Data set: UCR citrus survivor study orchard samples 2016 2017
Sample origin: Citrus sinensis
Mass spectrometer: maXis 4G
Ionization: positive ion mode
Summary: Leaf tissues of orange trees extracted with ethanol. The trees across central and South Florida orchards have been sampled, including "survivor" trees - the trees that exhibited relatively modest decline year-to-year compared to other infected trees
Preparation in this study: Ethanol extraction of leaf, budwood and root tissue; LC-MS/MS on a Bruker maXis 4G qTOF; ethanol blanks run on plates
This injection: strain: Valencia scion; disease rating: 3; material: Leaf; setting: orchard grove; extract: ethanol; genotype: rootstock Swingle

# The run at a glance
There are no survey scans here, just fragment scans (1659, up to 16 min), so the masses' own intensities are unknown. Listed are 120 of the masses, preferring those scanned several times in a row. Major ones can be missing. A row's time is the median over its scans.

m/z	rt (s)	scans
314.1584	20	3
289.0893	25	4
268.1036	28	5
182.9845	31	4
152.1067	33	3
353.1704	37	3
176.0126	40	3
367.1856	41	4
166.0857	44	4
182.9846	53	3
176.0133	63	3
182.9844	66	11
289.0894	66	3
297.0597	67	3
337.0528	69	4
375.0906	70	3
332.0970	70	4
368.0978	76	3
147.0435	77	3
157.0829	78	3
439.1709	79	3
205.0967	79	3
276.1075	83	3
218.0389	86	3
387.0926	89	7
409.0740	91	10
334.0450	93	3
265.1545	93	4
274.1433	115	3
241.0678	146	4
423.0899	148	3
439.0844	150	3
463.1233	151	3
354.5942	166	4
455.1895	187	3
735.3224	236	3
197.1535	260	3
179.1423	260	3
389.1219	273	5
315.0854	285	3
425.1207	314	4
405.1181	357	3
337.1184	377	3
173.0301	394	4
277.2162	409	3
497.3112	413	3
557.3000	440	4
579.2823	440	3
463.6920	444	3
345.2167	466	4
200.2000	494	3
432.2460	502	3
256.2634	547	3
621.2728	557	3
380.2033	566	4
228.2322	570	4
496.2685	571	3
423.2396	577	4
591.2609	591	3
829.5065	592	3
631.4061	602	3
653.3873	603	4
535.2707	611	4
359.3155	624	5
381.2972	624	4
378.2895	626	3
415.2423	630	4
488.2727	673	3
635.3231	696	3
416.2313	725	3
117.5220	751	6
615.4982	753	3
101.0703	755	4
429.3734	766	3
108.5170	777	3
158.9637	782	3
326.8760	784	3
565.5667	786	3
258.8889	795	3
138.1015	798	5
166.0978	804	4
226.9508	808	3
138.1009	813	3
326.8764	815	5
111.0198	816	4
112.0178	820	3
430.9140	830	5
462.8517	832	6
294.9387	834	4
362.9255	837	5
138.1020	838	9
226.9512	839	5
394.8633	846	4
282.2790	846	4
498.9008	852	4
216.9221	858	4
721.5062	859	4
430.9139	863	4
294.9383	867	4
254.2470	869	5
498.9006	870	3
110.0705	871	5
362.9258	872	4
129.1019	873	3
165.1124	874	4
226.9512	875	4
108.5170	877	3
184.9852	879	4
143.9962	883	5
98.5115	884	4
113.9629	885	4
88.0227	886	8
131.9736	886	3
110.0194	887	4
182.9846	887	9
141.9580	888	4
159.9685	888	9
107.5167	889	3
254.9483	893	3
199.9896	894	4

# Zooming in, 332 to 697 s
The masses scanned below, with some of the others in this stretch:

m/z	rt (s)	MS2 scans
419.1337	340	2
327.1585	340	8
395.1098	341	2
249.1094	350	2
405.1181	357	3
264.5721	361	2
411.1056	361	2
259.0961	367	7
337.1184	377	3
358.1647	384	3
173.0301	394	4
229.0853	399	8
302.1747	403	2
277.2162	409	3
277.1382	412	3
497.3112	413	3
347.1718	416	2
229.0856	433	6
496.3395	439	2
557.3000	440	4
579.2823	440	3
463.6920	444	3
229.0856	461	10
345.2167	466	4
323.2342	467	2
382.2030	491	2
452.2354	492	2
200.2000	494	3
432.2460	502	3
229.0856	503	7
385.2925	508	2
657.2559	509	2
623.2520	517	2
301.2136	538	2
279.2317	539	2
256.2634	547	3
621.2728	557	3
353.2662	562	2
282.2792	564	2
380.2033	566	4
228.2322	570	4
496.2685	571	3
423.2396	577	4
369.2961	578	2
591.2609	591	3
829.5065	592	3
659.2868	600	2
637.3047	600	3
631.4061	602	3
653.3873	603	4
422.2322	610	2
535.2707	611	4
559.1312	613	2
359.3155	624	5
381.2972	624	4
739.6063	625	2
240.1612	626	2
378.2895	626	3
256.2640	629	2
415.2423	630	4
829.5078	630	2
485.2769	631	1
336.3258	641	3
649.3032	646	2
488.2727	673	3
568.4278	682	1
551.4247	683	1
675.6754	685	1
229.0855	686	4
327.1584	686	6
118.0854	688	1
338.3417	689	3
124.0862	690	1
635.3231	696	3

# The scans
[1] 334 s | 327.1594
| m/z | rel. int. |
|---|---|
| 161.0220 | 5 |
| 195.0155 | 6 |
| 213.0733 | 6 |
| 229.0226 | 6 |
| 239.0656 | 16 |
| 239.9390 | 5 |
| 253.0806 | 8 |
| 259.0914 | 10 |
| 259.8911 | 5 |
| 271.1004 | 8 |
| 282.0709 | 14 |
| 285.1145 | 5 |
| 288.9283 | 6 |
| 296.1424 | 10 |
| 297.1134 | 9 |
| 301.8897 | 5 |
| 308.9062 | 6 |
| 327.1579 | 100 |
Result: Ion formula probably C20H23O4+.

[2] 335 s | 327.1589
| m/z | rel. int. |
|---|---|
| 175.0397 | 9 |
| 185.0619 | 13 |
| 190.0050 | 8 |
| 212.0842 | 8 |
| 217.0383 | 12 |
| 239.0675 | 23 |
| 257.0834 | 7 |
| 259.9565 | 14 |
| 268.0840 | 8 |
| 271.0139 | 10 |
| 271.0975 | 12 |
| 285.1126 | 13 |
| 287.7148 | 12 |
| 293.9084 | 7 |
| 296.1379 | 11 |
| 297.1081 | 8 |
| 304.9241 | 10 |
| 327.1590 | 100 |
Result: Ion formula probably C20H23O4+.

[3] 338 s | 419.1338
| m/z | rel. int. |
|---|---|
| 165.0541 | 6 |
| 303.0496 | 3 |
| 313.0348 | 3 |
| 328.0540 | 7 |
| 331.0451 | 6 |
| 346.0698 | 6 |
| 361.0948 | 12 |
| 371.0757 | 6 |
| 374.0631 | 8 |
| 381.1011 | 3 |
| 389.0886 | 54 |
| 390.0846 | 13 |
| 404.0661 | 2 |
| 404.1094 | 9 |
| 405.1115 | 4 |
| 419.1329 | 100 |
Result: Tentatively 7-Hydroxy-3,3',4',5,6,8-hexamethoxyflavone, COc1ccc(-c2oc3c(OC)c(O)c(OC)c(OC)c3c(=O)c2OC)cc1OC or a related isomer (C21H22O9, [M+H]+). Class: Flavonoids.
Peak formulas, by exact mass: 419.1329: precursor; 389.0886: C19H17O9+ (loss of C2H6); 371.0757: C19H15O8+; 331.0451: C16H11O8+ (loss of C5H12O); 303.0496: C15H11O7+ (loss of C6H12O2); 165.0541: C9H9O3+

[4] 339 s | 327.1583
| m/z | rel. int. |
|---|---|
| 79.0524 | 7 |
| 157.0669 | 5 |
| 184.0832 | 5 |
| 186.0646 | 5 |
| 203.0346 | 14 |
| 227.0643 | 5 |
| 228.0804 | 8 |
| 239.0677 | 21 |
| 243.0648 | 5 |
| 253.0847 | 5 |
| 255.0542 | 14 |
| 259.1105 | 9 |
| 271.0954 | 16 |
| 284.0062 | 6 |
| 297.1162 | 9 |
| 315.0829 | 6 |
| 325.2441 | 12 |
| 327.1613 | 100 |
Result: Ion C20H23O4+, likely [M+H]+ of C20H22O4; structure open.

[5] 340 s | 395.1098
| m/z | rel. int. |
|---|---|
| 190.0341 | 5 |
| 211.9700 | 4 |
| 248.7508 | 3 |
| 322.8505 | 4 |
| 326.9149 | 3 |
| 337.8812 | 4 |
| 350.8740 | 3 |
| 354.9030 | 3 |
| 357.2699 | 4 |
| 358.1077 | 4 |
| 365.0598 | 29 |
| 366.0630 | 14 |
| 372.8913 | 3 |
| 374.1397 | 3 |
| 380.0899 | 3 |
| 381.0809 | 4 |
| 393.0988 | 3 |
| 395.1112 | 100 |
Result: Ion formula probably C20H20NaO7+.

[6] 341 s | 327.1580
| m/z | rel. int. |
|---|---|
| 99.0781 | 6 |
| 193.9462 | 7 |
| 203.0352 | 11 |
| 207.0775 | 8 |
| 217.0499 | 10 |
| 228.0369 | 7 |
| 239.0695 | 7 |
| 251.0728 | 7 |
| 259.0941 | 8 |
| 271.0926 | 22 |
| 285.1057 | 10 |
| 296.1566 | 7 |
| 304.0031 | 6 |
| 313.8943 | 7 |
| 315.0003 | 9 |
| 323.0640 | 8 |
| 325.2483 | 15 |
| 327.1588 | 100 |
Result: Ion formula probably C20H23O4+.

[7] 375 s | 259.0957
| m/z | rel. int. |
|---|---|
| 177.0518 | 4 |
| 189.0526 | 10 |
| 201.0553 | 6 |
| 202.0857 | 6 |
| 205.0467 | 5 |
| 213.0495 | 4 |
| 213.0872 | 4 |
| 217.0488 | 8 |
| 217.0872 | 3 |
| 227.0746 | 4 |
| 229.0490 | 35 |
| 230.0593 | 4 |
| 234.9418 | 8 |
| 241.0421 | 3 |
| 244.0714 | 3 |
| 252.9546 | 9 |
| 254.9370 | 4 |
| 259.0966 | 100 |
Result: Ion formula C15H15O4+; adduct and structure open.
Candidates for C15H14O4 [M+H]+, with the chance of each: 5-Methoxyseselin, COc1cc2c(c3oc(=O)ccc13)C=CC(C)(C)O2 (10%); Xanthoxyletin, COc1c2c(cc3oc(=O)ccc13)OC(C)(C)C=C2 (6%); other (84%)
Peak formulas, by exact mass: 259.0966: precursor; 229.0490: C13H9O4+ (loss of C2H6); 217.0872: C13H13O3+ (loss of C2H2O); 217.0488: C12H9O4+ (loss of C3H6); 201.0553: C12H9O3+ (loss of C3H6O); 189.0526: C11H9O3+ (loss of C4H6O)

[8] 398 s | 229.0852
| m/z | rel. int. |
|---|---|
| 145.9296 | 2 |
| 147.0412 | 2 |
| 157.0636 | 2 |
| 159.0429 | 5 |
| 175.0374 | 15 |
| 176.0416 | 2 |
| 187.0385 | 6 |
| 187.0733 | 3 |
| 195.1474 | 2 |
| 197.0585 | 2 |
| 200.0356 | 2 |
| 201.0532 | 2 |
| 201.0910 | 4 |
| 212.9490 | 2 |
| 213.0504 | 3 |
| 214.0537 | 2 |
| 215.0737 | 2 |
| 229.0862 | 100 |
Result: Ion formula C14H13O3+; adduct and structure open.
Peak formulas, by exact mass: 229.0862: precursor; 201.0910: C13H13O2+ (loss of CO); 201.0532: C12H9O3+ (loss of C2H4); 197.0585: C13H9O2+ (loss of CH4O); 187.0385: C11H7O3+ (loss of C3H6); 175.0374: C10H7O3+ (loss of C4H6); 159.0429: C10H7O2+ (loss of C4H6O); 157.0636: C11H9O+ (loss of C3H4O2)

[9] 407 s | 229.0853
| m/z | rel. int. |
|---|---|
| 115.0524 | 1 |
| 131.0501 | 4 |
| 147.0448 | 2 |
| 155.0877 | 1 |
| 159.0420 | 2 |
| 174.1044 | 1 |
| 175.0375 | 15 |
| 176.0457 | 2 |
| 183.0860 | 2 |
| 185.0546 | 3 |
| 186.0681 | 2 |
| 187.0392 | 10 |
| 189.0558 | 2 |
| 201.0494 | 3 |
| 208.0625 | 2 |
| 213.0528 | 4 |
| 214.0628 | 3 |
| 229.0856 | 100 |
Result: Ion C14H13O3+, likely [M+H]+ of C14H12O3; structure open.
Candidates for C14H12O3 [M+H]+, with the chance of each: Seselin, CC1(C)C=Cc2c(ccc3ccc(=O)oc23)O1 (18%); Xanthyletin, CC1(C)C=Cc2cc3ccc(=O)oc3cc2O1 (11%); other (71%)
Peak formulas, by exact mass: 229.0856: precursor; 213.0528: C13H9O3+ (loss of CH4); 189.0558: C11H9O3+ (loss of C3H4); 187.0392: C11H7O3+ (loss of C3H6); 175.0375: C10H7O3+ (loss of C4H6); 147.0448: C9H7O2+ (loss of C5H6O); 131.0501: C9H7O+ (loss of C5H6O2)

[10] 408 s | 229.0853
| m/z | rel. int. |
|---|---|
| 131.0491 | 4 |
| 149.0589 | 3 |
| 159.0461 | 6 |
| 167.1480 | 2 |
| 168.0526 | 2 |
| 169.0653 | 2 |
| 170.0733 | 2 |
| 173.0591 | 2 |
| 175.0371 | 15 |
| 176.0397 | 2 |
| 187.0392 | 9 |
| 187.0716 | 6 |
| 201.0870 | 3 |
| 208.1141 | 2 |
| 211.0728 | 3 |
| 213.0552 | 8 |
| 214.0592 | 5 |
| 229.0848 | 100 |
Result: Ion formula C14H13O3+; adduct and structure open.
Candidates for C14H12O3 [M+H]+, with the chance of each: Seselin, CC1(C)C=Cc2c(ccc3ccc(=O)oc23)O1 (9%); angenomalin, C=C(C)C1Cc2c(ccc3ccc(=O)oc23)O1 (8%); 2,2-dimethylpyrano[2,3-b]chromen-5-one, CC1(C)C=Cc2c(oc3ccccc3c2=O)O1 (5%); other (78%)
Peak formulas, by exact mass: 229.0848: precursor; 213.0552: C13H9O3+ (loss of CH4); 187.0392: C11H7O3+ (loss of C3H6); 175.0371: C10H7O3+ (loss of C4H6); 173.0591: C11H9O2+ (loss of C3H4O); 169.0653: C12H9O+ (loss of C2H4O2); 149.0589: C9H9O2+ (loss of C5H4O); 131.0491: C9H7O+ (loss of C5H6O2)

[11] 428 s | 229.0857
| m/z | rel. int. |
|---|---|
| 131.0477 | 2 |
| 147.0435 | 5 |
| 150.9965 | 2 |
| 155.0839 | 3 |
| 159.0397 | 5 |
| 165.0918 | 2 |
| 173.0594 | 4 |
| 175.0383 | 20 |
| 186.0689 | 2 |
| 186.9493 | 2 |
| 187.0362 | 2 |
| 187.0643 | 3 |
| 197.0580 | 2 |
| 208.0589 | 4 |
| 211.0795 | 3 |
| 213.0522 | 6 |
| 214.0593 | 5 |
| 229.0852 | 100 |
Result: Ion formula C14H13O3+; adduct and structure open. Class: Coumarins and derivatives.
Candidates, with the chance of each: Marmesin, CC(C)(O)C1Cc2cc3ccc(=O)oc3cc2O1 as [M+H-H2O]+ (25%); 2-prop-1-en-2-yl-2,3-dihydrofuro[2,3-g]chromen-6-one, C=C(C)C1Cc2cc3oc(=O)ccc3cc2O1 as [M+H]+ (18%); angenomalin, C=C(C)C1Cc2c(ccc3ccc(=O)oc23)O1 as [M+H]+ (7%); Aegelinol, CC1(C)Oc2cc3oc(=O)ccc3cc2CC1O as [M+H-H2O]+ (6%); other (44%)
Peak formulas, by exact mass: 229.0852: precursor; 197.0580: C13H9O2+ (loss of CH4O); 175.0383: C10H7O3+ (loss of C4H6); 173.0594: C11H9O2+ (loss of C3H4O); 155.0839: C12H11+ (loss of C2H2O3); 147.0435: C9H7O2+ (loss of C5H6O); 131.0477: C9H7O+ (loss of C5H6O2)

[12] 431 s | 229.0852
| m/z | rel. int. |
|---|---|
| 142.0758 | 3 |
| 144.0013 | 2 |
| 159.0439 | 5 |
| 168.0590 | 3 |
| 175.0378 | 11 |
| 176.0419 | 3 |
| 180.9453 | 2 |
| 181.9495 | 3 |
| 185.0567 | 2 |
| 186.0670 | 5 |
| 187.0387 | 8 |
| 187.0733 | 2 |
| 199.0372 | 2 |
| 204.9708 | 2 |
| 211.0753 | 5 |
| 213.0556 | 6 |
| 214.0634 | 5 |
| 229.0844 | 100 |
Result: Ion formula C14H13O3+; adduct and structure open.
Candidates for C14H12O3 [M+H]+, with the chance of each: Seselin, CC1(C)C=Cc2c(ccc3ccc(=O)oc23)O1 (32%); 2,2-dimethylpyrano[3,2-c]chromen-5-one, CC1(C)C=Cc2c(c3ccccc3oc2=O)O1 (6%); other (62%)
Peak formulas, by exact mass: 229.0844: precursor; 213.0556: C13H9O3+ (loss of CH4); 211.0753: C14H11O2+ (loss of H2O); 199.0372: C12H7O3+ (loss of C2H6); 187.0387: C11H7O3+ (loss of C3H6); 175.0378: C10H7O3+ (loss of C4H6); 159.0439: C10H7O2+ (loss of C4H6O)

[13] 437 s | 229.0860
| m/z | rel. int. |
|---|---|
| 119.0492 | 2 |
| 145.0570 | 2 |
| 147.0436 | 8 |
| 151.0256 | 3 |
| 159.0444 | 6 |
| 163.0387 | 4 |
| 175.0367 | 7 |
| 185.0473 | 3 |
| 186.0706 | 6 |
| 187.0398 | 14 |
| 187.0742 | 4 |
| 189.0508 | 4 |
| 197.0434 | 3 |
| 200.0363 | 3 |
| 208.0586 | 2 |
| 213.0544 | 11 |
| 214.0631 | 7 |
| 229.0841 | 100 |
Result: Ion formula C14H13O3+; adduct and structure open.
Candidates for C14H12O3 [M+H]+, with the chance of each: Seselin, CC1(C)C=Cc2c(ccc3ccc(=O)oc23)O1 (21%); angenomalin, C=C(C)C1Cc2c(ccc3ccc(=O)oc23)O1 (6%); CC1(C)C=Cc2oc(=O)c3ccccc3c2O1 (in silico) (3%); other (70%)
Peak formulas, by exact mass: 229.0841: precursor; 213.0544: C13H9O3+ (loss of CH4); 187.0742: C12H11O2+ (loss of C2H2O); 187.0398: C11H7O3+ (loss of C3H6); 163.0387: C9H7O3+ (loss of C5H6); 159.0444: C10H7O2+ (loss of C4H6O); 147.0436: C9H7O2+ (loss of C5H6O); 119.0492: C8H7O+ (loss of C6H6O2)

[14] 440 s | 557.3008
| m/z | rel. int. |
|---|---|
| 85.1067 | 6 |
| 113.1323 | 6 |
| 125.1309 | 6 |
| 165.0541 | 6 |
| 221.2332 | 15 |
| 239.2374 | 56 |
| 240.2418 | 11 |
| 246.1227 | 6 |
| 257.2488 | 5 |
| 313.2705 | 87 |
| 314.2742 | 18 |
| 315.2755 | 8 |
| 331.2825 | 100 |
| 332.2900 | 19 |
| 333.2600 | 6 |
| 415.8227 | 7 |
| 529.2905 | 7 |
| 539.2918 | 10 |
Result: Ion C25H49O11S+, likely [M+H]+ of C25H48O11S; structure open. Class: Glycerolipids.
Peak formulas, by exact mass: 539.2918: C25H47O10S+ (loss of H2O); 333.2600: C22H37S+; 331.2825: C19H39O4+; 313.2705: C19H37O3+; 257.2488: C16H33O2+; 239.2374: C16H31O+; 165.0541: C9H9O3+; 125.1309: C9H17+; 113.1323: C8H17+

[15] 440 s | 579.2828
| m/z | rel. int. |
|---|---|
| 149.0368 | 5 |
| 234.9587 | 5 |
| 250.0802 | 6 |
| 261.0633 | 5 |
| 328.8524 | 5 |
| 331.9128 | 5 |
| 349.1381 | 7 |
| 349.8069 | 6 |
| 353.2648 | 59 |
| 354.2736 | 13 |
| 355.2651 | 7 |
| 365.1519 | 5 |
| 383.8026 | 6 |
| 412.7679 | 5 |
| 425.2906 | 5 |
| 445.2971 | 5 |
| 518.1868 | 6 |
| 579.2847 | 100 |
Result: Comes out with scan 14, and the two masses fit one molecule, C25H48O11S, as [M+H]+ there and [M+Na]+ here. The ion is then C25H48NaO11S+.
Peak formulas, by exact mass: 579.2847: precursor; 353.2648: C19H38NaO4+; 261.0633: C7H17O8S+

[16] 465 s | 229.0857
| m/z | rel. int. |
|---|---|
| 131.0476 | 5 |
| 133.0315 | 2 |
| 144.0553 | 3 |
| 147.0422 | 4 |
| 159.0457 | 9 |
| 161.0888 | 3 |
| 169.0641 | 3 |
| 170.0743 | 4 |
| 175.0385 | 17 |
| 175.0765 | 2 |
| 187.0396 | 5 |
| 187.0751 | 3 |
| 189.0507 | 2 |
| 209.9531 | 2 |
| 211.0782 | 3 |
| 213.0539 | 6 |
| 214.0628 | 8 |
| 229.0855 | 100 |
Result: Ion C14H13O3+, likely [M+H]+ of C14H12O3; structure open.
Candidates for C14H12O3 [M+H]+, with the chance of each: Seselin, CC1(C)C=Cc2c(ccc3ccc(=O)oc23)O1 (18%); Xanthyletin, CC1(C)C=Cc2cc3ccc(=O)oc3cc2O1 (11%); other (71%)
Peak formulas, by exact mass: 229.0855: precursor; 213.0539: C13H9O3+ (loss of CH4); 187.0751: C12H11O2+ (loss of C2H2O); 187.0396: C11H7O3+ (loss of C3H6); 175.0765: C11H11O2+ (loss of C3H2O); 175.0385: C10H7O3+ (loss of C4H6); 169.0641: C12H9O+ (loss of C2H4O2); 131.0476: C9H7O+ (loss of C5H6O2)

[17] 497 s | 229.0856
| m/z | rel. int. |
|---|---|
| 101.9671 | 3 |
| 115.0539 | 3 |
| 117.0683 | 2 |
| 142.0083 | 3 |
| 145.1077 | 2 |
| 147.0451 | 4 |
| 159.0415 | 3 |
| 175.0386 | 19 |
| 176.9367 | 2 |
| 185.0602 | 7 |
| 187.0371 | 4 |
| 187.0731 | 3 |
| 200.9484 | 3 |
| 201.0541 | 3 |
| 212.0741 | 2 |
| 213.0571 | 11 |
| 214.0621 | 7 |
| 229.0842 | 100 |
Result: Ion formula C14H13O3+; adduct and structure open. Class: Coumarins and derivatives.
Candidates, with the chance of each: Marmesin, CC(C)(O)C1Cc2cc3ccc(=O)oc3cc2O1 as [M+H-H2O]+ (25%); angenomalin, C=C(C)C1Cc2c(ccc3ccc(=O)oc23)O1 as [M+H]+ (14%); 2-prop-1-en-2-yl-2,3-dihydrofuro[2,3-g]chromen-6-one, C=C(C)C1Cc2cc3oc(=O)ccc3cc2O1 as [M+H]+ (7%); other (54%)
Peak formulas, by exact mass: 229.0842: precursor; 201.0541: C12H9O3+ (loss of C2H4); 187.0371: C11H7O3+ (loss of C3H6); 185.0602: C12H9O2+ (loss of C2H4O); 175.0386: C10H7O3+ (loss of C4H6); 147.0451: C9H7O2+ (loss of C5H6O); 117.0683: C9H9+ (loss of C5H4O3); 115.0539: C9H7+ (loss of C5H6O3)

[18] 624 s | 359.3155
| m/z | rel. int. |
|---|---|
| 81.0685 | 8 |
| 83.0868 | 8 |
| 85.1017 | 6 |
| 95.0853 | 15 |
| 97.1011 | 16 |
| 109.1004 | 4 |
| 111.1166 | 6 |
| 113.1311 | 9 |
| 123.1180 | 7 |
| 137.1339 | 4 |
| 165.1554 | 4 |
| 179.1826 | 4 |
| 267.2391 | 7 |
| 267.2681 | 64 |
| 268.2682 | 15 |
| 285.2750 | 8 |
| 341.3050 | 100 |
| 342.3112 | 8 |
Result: Ion formula C21H43O4+; adduct and structure open. Class: Glycerolipids.
Peak formulas, by exact mass: 341.3050: C21H41O3+ (loss of H2O); 267.2681: C18H35O+ (loss of C3H8O3); 123.1180: C9H15+; 113.1311: C8H17+; 111.1166: C8H15+; 109.1004: C8H13+; 97.1011: C7H13+; 95.0853: C7H11+; 85.1017: C6H13+; 83.0868: C6H11+; 81.0685: C6H9+

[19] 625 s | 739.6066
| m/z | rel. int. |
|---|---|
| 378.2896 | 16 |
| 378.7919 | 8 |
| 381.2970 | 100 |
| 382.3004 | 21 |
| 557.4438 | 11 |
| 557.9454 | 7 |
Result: Ion formula C42H84NaO8+; adduct and structure open.
Peak formulas, by exact mass: 557.4438: C32H61O7+

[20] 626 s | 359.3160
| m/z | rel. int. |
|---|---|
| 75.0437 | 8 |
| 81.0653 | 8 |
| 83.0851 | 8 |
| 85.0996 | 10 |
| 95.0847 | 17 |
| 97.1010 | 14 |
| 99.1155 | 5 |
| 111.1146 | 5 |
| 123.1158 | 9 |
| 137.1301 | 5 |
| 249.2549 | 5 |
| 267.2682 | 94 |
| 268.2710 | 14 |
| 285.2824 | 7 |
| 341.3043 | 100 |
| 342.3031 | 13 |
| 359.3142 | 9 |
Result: Ion formula C21H43O4+; adduct and structure open. Class: Glycerolipids.
Peak formulas, by exact mass: 359.3142: precursor; 341.3043: C21H41O3+ (loss of H2O); 267.2682: C18H35O+ (loss of C3H8O3); 123.1158: C9H15+; 99.1155: C7H15+; 97.1010: C7H13+; 95.0847: C7H11+; 83.0851: C6H11+; 75.0437: C3H7O2+

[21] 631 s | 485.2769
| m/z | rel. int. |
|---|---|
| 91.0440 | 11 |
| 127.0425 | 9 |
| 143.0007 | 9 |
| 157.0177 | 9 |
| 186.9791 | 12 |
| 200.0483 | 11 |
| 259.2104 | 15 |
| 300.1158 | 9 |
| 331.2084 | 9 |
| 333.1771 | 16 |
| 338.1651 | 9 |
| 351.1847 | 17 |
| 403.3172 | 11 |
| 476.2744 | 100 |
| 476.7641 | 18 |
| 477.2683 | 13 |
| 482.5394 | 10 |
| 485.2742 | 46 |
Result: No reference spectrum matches. Formula: undetermined.

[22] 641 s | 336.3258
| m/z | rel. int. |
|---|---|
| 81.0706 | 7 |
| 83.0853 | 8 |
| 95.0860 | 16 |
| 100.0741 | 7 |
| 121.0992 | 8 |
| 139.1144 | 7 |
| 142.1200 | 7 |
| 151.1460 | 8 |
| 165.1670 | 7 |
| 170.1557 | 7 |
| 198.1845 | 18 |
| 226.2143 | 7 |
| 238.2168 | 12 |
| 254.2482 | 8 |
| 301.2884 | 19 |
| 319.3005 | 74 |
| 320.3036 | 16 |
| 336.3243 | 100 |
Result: Ion formula C22H42NO+; adduct and structure open.
Candidates for C22H41NO [M+H]+, with the chance of each: N-butyloctadeca-9,12-dienamide, CCCCCC=CCC=CCCCCCCCC(=O)NCCCC (14%); other (86%)
Peak formulas, by exact mass: 336.3243: precursor; 319.3005: C22H39O+ (loss of NH3); 301.2884: C22H37+ (loss of H2O + NH3); 254.2482: C16H32NO+ (loss of C6H10); 238.2168: C15H28NO+ (loss of C7H14); 226.2143: C14H28NO+ (loss of C8H14); 198.1845: C12H24NO+ (loss of C10H18); 100.0741: C5H10NO+; 95.0860: C7H11+; 83.0853: C6H11+; 81.0706: C6H9+

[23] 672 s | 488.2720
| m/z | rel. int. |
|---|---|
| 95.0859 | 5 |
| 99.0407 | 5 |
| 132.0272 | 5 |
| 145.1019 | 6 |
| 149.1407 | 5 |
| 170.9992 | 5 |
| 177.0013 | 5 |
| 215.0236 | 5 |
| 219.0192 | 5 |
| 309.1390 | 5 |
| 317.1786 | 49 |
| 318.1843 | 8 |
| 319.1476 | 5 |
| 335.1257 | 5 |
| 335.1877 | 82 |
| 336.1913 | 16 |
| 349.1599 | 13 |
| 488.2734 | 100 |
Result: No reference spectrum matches. Formula: undetermined. By mass alone: 149.1407 C5H17N4O+, 145.1019 C11H13+, 95.0859 C7H11+.

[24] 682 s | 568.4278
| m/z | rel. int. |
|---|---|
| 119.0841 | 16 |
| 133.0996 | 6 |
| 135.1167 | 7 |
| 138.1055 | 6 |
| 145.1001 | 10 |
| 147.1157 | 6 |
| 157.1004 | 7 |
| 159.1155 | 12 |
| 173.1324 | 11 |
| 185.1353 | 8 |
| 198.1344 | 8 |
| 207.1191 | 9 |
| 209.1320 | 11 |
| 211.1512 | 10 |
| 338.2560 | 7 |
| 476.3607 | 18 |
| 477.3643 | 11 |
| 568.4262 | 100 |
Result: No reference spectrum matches. Formula: undetermined. Losses from the precursor: C3H9NO2 to 477.3643. By mass alone: 173.1324 C13H17+, 135.1167 C10H15+.

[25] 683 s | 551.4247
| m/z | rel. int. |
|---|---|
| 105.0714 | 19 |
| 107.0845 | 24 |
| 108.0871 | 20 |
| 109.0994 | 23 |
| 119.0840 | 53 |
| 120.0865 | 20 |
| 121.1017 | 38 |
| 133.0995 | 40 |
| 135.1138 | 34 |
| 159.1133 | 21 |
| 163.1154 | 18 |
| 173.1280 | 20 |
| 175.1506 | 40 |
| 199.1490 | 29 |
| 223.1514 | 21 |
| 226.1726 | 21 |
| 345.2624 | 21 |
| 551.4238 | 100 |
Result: Ion formula C40H55O+; adduct and structure open. A better scan would help confirm this. Some main peaks are unassigned, so the spectrum may be mixed.

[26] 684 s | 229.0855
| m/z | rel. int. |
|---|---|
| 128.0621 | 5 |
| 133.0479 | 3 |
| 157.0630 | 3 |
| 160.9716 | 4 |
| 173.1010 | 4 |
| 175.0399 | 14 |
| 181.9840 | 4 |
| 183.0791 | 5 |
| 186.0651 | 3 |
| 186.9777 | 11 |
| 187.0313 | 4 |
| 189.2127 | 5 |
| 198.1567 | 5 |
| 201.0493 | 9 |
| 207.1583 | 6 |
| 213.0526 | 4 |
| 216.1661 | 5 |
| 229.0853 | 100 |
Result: Ion formula C14H13O3+; adduct and structure open.

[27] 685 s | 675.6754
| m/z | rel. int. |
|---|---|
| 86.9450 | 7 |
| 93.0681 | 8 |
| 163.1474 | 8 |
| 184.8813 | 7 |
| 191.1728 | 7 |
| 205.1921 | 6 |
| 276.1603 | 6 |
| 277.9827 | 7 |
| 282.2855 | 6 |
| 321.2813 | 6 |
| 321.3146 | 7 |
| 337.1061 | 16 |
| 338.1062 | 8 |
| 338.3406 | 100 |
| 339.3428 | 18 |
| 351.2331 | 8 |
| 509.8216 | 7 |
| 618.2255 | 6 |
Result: Tentatively the lipid FA 22:1 amide (C22H43NO, [2M+H]+). This ion alone may not settle the call.
Peak formulas, by exact mass: 338.3406: C22H44NO+; 321.3146: C22H41O+; 205.1921: C10H25N2O2+; 163.1474: C12H19+

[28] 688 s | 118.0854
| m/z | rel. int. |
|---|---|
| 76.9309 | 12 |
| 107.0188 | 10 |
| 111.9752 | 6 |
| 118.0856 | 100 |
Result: Ion formula probably C5H12NO2+.

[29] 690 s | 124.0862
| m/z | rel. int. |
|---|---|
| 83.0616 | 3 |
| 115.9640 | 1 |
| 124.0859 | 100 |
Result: Ion formula C6H10N3+; adduct and structure open. A better scan would help confirm this.
Peak formulas, by exact mass: 124.0859: precursor; 83.0616: C4H7N2+ (loss of C2H3N)

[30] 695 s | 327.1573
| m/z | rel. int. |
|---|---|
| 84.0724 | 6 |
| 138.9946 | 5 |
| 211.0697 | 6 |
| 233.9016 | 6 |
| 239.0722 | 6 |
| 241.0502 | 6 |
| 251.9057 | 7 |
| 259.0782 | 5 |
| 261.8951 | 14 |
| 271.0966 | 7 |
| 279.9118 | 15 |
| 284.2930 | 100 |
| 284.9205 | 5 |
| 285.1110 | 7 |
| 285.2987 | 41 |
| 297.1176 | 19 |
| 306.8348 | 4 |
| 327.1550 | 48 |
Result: Ion formula probably C20H23O4+. Some main peaks are unassigned, so the spectrum may be mixed.

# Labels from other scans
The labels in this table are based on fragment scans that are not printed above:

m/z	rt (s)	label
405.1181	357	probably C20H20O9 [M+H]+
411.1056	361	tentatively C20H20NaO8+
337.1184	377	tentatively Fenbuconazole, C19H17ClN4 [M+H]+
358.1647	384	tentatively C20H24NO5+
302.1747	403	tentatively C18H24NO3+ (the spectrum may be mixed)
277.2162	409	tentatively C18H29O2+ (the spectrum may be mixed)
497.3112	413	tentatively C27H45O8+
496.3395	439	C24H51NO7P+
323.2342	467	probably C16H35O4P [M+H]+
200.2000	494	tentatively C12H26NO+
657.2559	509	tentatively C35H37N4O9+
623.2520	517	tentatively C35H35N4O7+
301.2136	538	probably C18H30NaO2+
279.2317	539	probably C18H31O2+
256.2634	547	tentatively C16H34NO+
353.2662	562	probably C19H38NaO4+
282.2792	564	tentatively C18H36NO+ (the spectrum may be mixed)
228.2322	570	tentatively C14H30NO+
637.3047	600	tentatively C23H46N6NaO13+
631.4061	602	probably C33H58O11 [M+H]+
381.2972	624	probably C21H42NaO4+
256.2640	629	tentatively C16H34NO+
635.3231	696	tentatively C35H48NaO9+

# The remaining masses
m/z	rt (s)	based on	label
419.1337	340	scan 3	tentatively 7-Hydroxy-3,3',4',5,6,8-hexamethoxyflavone or an isomer, C21H22O9 [M+H]+
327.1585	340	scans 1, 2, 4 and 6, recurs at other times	probably C20H22O4 [M+H]+ (perhaps background, or a peak's tail)
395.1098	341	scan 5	tentatively C20H20NaO7+
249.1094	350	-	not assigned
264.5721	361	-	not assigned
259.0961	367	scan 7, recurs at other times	C15H15O4+ (perhaps background, or a peak's tail)
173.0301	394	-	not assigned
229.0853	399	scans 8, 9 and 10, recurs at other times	probably C14H12O3 [M+H]+ (perhaps background, or a peak's tail)
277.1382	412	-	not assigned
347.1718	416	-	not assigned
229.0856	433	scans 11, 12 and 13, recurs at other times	C14H13O3+ (perhaps background, or a peak's tail)
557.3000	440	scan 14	probably C25H48O11S [M+H]+
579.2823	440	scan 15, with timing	probably [M+Na]+ of the molecule that gives 557.3000 (C25H48O11S)
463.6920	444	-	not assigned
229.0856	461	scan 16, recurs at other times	probably C14H12O3 [M+H]+ (perhaps background, or a peak's tail)
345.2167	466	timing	probably [M+Na]+ of the molecule that gives 323.2342 (C16H35O4P)
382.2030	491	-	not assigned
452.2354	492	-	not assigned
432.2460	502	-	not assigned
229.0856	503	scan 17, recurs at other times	C14H13O3+ (perhaps background, or a peak's tail)
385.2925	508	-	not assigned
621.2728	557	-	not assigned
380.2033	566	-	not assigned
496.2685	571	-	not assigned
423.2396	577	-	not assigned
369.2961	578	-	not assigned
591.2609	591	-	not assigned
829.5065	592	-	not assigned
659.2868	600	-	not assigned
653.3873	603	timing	probably [M+Na]+ of the molecule that gives 631.4061 (C33H58O11)
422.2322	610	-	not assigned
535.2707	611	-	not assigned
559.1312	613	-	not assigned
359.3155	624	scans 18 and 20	C21H43O4+
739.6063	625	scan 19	C42H84NaO8+
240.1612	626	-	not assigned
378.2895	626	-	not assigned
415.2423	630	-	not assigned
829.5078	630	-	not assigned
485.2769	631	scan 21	not assigned
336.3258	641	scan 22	C22H42NO+
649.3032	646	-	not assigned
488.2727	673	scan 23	not assigned
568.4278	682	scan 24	not assigned
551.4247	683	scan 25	probably C40H55O+ (the spectrum may be mixed)
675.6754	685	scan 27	tentatively FA 22:1 amide, C22H43NO [2M+H]+, usually a lab contaminant
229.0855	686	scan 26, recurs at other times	probably C14H13O3+ (perhaps background, or a peak's tail)
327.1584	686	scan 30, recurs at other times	tentatively C20H23O4+ (the spectrum may be mixed) (perhaps background, or a peak's tail)
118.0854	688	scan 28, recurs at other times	tentatively C5H12NO2+ (perhaps background, or a peak's tail)
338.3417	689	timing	probably [M+H]+ of the molecule that gives 675.6754 (tentatively FA 22:1 amide), usually a lab contaminant
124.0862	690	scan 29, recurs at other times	probably C6H10N3+ (perhaps background, or a peak's tail)

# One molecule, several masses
- At 440 s, 2 masses probably come from one molecule, C25H48O11S: 557.3000 [M+H]+ and 579.2823 [M+Na]+.
- At 467 s, 2 masses probably come from one molecule, C16H35O4P: 323.2342 [M+H]+ and 345.2167 [M+Na]+.
- At 602 s, 2 masses probably come from one molecule, C33H58O11: 631.4061 [M+H]+ and 653.3873 [M+Na]+.
- At 685 s, 2 masses probably come from one molecule, tentatively FA 22:1 amide (C22H43NO), usually a lab contaminant: 675.6754 [2M+H]+ and 338.3417 [M+H]+.